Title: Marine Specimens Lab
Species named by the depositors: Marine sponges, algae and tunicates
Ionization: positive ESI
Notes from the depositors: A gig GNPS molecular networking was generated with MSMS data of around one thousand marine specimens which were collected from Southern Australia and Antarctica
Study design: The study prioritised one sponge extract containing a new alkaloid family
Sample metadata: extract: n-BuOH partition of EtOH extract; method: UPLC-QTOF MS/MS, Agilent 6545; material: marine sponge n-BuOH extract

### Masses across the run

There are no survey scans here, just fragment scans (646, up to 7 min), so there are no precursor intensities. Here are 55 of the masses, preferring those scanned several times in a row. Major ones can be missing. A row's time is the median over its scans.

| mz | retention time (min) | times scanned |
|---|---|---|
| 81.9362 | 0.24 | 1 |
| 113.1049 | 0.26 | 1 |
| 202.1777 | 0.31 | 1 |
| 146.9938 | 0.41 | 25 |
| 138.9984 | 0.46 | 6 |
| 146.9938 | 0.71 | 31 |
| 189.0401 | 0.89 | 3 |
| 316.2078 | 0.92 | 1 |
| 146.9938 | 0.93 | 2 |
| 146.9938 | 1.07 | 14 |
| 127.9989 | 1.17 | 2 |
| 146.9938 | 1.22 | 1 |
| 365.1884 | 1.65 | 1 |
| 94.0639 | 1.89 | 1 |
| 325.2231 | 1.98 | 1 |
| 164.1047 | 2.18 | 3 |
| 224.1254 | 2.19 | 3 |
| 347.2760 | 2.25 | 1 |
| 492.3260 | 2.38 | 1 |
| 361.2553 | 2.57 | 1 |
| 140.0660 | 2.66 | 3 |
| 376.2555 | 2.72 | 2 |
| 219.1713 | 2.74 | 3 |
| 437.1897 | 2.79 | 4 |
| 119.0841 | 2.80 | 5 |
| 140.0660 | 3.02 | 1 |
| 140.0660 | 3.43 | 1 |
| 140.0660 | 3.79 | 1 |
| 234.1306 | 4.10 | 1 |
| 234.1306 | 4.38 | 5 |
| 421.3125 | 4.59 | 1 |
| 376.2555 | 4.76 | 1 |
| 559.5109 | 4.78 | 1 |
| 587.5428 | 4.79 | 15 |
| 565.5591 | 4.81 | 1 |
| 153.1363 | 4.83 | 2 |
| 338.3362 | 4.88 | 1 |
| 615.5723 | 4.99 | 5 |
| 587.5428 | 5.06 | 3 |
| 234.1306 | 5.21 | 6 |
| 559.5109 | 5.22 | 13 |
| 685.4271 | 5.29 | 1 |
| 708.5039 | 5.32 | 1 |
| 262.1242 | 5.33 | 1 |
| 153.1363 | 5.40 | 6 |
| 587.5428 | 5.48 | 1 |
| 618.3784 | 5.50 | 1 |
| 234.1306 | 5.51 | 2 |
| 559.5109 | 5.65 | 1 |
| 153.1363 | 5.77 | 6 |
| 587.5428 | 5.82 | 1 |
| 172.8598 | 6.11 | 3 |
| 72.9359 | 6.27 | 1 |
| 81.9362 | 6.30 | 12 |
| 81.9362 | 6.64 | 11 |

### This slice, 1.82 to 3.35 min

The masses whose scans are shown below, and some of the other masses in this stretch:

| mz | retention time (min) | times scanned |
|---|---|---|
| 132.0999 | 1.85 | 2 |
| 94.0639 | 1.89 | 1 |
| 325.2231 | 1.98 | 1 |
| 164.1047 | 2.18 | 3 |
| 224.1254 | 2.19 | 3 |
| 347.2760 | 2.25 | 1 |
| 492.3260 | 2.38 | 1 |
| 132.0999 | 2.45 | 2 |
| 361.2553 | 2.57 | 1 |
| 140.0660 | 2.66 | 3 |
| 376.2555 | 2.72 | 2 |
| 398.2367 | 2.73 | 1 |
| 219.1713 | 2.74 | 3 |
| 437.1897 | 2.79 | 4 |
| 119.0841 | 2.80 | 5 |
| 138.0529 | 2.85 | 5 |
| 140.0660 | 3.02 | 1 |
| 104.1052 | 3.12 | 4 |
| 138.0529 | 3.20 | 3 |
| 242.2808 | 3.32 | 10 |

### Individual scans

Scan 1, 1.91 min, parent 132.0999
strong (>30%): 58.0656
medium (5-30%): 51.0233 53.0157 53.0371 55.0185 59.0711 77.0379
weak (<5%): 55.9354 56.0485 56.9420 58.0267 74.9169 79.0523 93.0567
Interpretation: Ion C6H14NO2+, likely [M+H]+ of C6H13NO2; structure open. Confidence 0.86.
Peak formulas, by exact mass: 51.0233 C4H3+; 53.0371 C4H5+; 55.0185 C3H3O+; 58.0656 C3H8N+ (loss of C3H6O2)

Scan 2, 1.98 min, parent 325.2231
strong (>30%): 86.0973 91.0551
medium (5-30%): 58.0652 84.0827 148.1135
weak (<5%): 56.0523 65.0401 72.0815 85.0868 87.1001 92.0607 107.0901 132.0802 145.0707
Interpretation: Likely Denatonium, CC[N+](CC)(CC(=O)Nc1c(C)cccc1C)Cc1ccccc1 (C21H29N2O, [M]+). Confidence 0.86. Class: Carboxylic acids and derivatives.
Peak formulas, by exact mass: 58.0652 C3H8N+; 86.0973 C5H12N+; 91.0551 C7H7+ benzyl/tropylium
Possible structures for C21H29N2O [M]+ (probability): 0.86 Denatonium, CC[N+](CC)(CC(=O)Nc1c(C)cccc1C)Cc1ccccc1; 0.14 not listed

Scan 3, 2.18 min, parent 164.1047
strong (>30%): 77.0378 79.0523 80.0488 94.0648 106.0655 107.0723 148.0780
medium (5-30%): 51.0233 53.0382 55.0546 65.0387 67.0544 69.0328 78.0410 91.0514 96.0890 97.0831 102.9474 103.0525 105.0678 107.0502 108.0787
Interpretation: Low-mass fragments fit 106.0655 C7H8N+, 67.0544 C5H7+, 55.0546 C4H7+. Formula: undetermined. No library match.

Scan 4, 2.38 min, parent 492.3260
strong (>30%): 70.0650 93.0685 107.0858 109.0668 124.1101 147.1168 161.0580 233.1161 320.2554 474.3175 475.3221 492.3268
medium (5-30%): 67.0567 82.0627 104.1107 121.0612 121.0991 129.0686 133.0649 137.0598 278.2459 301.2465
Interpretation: Precursor loses H2O to 474.3175. Low-mass fragments fit 147.1168 C11H15+, 107.0858 C8H11+, 70.0650 C4H8N+. Formula: undetermined. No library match.

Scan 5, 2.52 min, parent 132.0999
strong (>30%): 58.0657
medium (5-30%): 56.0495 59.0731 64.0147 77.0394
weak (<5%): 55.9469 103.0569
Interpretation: Ion C6H14NO2+, likely [M+H]+ of C6H13NO2; structure open. Confidence 0.72.
Peak formulas, by exact mass: 56.0495 C3H6N+ (loss of C3H8O2); 58.0657 C3H8N+ (loss of C3H6O2)
Possible structures (probability): 0.32 Alanine betaine, CC(C(=O)[O-])[N+](C)(C)C as [M+H]+; 0.07 (2-methoxy-2-oxoethyl)-trimethylazanium, COC(=O)C[N+](C)(C)C as [M]+; 0.04 Beta-alanine betaine, C[N+](C)(C)CCC(=O)[O-] as [M+H]+; 0.04 (3-hydroxy-2-oxopropyl)-trimethylazanium, C[N+](C)(C)CC(=O)CO as [M]+; 0.53 not listed

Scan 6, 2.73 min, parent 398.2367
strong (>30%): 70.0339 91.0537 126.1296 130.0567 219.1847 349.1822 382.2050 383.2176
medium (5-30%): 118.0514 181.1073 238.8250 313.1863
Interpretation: Best ion formula, uncertain: C21H33N3NaO3+. Another ion of the same compound would help confirm this.

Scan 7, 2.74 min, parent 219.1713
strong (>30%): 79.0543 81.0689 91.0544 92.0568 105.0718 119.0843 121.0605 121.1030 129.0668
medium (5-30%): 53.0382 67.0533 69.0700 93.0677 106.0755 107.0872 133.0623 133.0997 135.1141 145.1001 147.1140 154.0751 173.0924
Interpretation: Low-mass fragments fit 69.0700 C5H9+. Formula: undetermined. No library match.

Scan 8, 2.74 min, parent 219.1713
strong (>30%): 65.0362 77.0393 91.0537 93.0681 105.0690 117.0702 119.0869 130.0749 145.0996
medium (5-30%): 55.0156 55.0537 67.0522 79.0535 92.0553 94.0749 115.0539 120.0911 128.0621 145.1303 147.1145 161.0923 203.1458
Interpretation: Low-mass fragments fit 55.0537 C4H7+. Formula: undetermined. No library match.

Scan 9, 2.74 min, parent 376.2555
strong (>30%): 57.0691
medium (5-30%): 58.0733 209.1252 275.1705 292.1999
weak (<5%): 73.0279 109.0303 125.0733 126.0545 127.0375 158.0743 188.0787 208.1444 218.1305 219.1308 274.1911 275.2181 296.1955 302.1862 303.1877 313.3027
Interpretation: Likely CC(C)(C)C(=O)Nc1cc(NC(=O)C(C)(C)C)cc(NC(=O)C(C)(C)C)c1 (C21H33N3O3, [M+H]+). Confidence 0.70. Class: Benzene and substituted derivatives.
Peak formulas, by exact mass: 57.0691 C4H9+; 73.0279 C3H5O2+; 126.0545 C6H8NO2+; 292.1999 C16H26N3O2+ (loss of C5H8O)
Possible structures for C21H33N3O3 [M+H]+ (probability): 0.70 CC(C)(C)C(=O)Nc1cc(NC(=O)C(C)(C)C)cc(NC(=O)C(C)(C)C)c1; 0.30 not listed

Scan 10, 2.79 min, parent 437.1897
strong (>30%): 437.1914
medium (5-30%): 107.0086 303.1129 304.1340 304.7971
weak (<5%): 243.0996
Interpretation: Best ion formula, uncertain: C24H30NaO6+. This scan alone may not settle the call.

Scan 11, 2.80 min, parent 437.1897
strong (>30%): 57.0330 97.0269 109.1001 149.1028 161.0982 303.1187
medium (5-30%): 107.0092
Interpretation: Tentatively Eplerenone, COC(=O)C1CC2=CC(=O)CCC2(C)C23OC2CC2(C)C(CCC24CCC(=O)O4)C13 (C24H30O6, [M+Na]+). This scan alone may not settle the call. Confidence 0.53.
Peak formulas, by exact mass: 57.0330 C3H5O+; 107.0092 C4H4NaO2+; 303.1187 C15H20NaO5+ (loss of C9H10O)
Possible structures for C24H30O6 [M+Na]+ (probability): 0.53 Eplerenone, COC(=O)C1CC2=CC(=O)CCC2(C)C23OC2CC2(C)C(CCC24CCC(=O)O4)C13; 0.47 not listed

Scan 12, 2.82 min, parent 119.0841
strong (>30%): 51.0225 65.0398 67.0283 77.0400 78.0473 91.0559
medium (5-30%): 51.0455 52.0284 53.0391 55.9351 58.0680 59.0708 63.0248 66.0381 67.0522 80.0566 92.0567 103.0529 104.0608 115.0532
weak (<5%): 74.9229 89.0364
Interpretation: The ion is C9H11+. This scan alone may not settle the call. Confidence 0.96.
Peak formulas, by exact mass: 51.0225 C4H3+ (loss of C5H8); 53.0391 C4H5+ (loss of C5H6); 65.0398 C5H5+ (loss of C4H6); 103.0529 C8H7+ (loss of CH4)

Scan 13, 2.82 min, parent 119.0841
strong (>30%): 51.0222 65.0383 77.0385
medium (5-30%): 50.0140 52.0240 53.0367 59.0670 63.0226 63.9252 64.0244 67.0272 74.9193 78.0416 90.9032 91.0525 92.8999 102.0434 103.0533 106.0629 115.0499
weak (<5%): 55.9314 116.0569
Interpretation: The ion is C9H11+. This scan alone may not settle the call. Confidence 0.98.
Peak formulas, by exact mass: 51.0222 C4H3+ (loss of C5H8); 63.0226 C5H3+ (loss of C4H8); 65.0383 C5H5+ (loss of C4H6); 77.0385 C6H5+ (loss of C3H6); 103.0533 C8H7+ (loss of CH4)

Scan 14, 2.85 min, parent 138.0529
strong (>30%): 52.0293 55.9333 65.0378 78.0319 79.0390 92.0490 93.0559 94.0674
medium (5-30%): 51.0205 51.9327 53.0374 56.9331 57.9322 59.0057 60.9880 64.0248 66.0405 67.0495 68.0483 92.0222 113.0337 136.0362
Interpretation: Precursor loses C2H4O2 to 78.0319. Low-mass fragments fit 79.0390 C2H7O3+. Formula: undetermined. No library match.

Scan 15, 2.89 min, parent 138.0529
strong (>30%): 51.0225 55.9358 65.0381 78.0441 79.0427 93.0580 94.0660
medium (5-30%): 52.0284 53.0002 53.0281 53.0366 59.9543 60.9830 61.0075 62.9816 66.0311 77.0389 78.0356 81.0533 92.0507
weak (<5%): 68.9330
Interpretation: Formula: undetermined. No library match.

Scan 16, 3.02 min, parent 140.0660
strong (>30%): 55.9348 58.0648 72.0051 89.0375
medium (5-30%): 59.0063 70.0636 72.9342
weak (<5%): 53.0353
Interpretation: Low-mass fragments fit 70.0636 C4H8N+, 58.0648 C3H8N+. Formula: undetermined. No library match.

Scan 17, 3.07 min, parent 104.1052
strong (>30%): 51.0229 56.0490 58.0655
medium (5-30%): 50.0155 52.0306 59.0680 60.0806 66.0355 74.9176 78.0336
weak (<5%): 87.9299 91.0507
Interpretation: Best ion formula, uncertain: C5H14NO+. Confidence 0.86.
Peak formulas, by exact mass: 56.0490 C3H6N+; 58.0655 C3H8N+ (loss of C2H6O); 60.0806 C3H10N+ (loss of C2H4O)

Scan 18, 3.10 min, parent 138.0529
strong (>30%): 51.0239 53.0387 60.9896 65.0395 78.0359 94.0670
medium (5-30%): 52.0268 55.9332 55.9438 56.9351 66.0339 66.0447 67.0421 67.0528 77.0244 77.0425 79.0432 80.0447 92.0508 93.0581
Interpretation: Low-mass fragments fit 66.0339 C4H4N+, 53.0387 C4H5+. Formula: undetermined. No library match.

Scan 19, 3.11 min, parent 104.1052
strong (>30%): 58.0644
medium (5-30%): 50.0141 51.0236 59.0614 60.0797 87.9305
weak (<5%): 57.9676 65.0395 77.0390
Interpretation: Precursor loses C2H6O to 58.0644. Low-mass fragments fit 60.0797 C3H10N+, 59.0614 C2H7N2+, 58.0644 C3H8N+. Formula: undetermined. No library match.

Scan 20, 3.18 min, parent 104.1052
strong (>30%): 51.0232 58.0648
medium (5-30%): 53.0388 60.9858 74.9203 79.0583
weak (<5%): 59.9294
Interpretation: Best ion formula, uncertain: C5H14NO+. Confidence 0.82.
Peak formulas, by exact mass: 53.0388 C4H5+; 58.0648 C3H8N+ (loss of C2H6O)

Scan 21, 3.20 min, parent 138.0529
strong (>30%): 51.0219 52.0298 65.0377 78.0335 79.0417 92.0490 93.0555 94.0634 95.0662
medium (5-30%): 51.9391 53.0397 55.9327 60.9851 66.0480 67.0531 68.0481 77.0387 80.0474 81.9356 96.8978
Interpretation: The ion is C7H8NO2+. Confidence 1.00. Class: Pyridines and derivatives.
Peak formulas, by exact mass: 51.0219 C4H3+ (loss of C3H5NO2); 53.0397 C4H5+ (loss of C3H3NO2); 65.0377 C5H5+ (loss of C2H3NO2); 68.0481 C4H6N+ (loss of C3H2O2); 77.0387 C6H5+ (loss of CH3NO2); 78.0335 C5H4N+ (loss of C2H4O2); 92.0490 C6H6N+ (loss of CH2O2)

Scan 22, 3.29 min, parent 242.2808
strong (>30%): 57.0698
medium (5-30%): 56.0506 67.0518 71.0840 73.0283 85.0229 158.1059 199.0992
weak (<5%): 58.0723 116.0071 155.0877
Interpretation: Low-mass fragments fit 71.0840 C5H11+. Formula: undetermined. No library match.

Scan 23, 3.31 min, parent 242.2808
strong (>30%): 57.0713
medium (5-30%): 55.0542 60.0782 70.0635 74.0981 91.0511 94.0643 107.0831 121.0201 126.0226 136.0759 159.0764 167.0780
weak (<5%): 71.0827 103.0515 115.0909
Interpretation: Formula: undetermined. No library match.

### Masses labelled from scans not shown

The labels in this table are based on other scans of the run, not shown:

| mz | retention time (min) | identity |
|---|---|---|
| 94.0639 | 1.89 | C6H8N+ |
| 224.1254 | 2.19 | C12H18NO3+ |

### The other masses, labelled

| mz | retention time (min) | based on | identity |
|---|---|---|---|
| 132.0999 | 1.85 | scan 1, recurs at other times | probably C6H13NO2 [M+H]+ (perhaps background, or a peak's tail) |
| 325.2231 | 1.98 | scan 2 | likely Denatonium, C21H29N2O [M]+, usually a lab contaminant |
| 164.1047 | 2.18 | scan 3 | unlabelled |
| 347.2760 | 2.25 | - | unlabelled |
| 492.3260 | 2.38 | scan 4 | unlabelled |
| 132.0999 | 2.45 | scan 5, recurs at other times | probably C6H13NO2 [M+H]+ (perhaps background, or a peak's tail) |
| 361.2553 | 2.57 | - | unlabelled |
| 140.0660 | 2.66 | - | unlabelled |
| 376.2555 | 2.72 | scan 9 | likely CC(C)(C)C(=O)Nc1cc(NC(=O)C(C)(C)C)cc(NC(=O)C(C)(C)C)c1, C21H33N3O3 [M+H]+, usually a lab contaminant |
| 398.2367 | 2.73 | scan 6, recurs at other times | tentatively C21H33N3NaO3+ (perhaps background, or a peak's tail) |
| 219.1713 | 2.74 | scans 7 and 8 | unlabelled |
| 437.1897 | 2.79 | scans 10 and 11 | tentatively Eplerenone, C24H30O6 [M+Na]+ |
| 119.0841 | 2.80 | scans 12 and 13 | probably C9H11+ |
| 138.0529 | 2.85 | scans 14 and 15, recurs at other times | unlabelled (perhaps background, or a peak's tail) |
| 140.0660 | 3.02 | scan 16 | unlabelled |
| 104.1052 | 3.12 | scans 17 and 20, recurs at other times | tentatively C5H14NO+ (perhaps background, or a peak's tail) |
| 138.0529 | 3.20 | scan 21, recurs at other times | C7H8NO2+ (perhaps background, or a peak's tail) |
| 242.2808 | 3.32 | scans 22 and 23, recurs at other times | unlabelled (perhaps background, or a peak's tail) |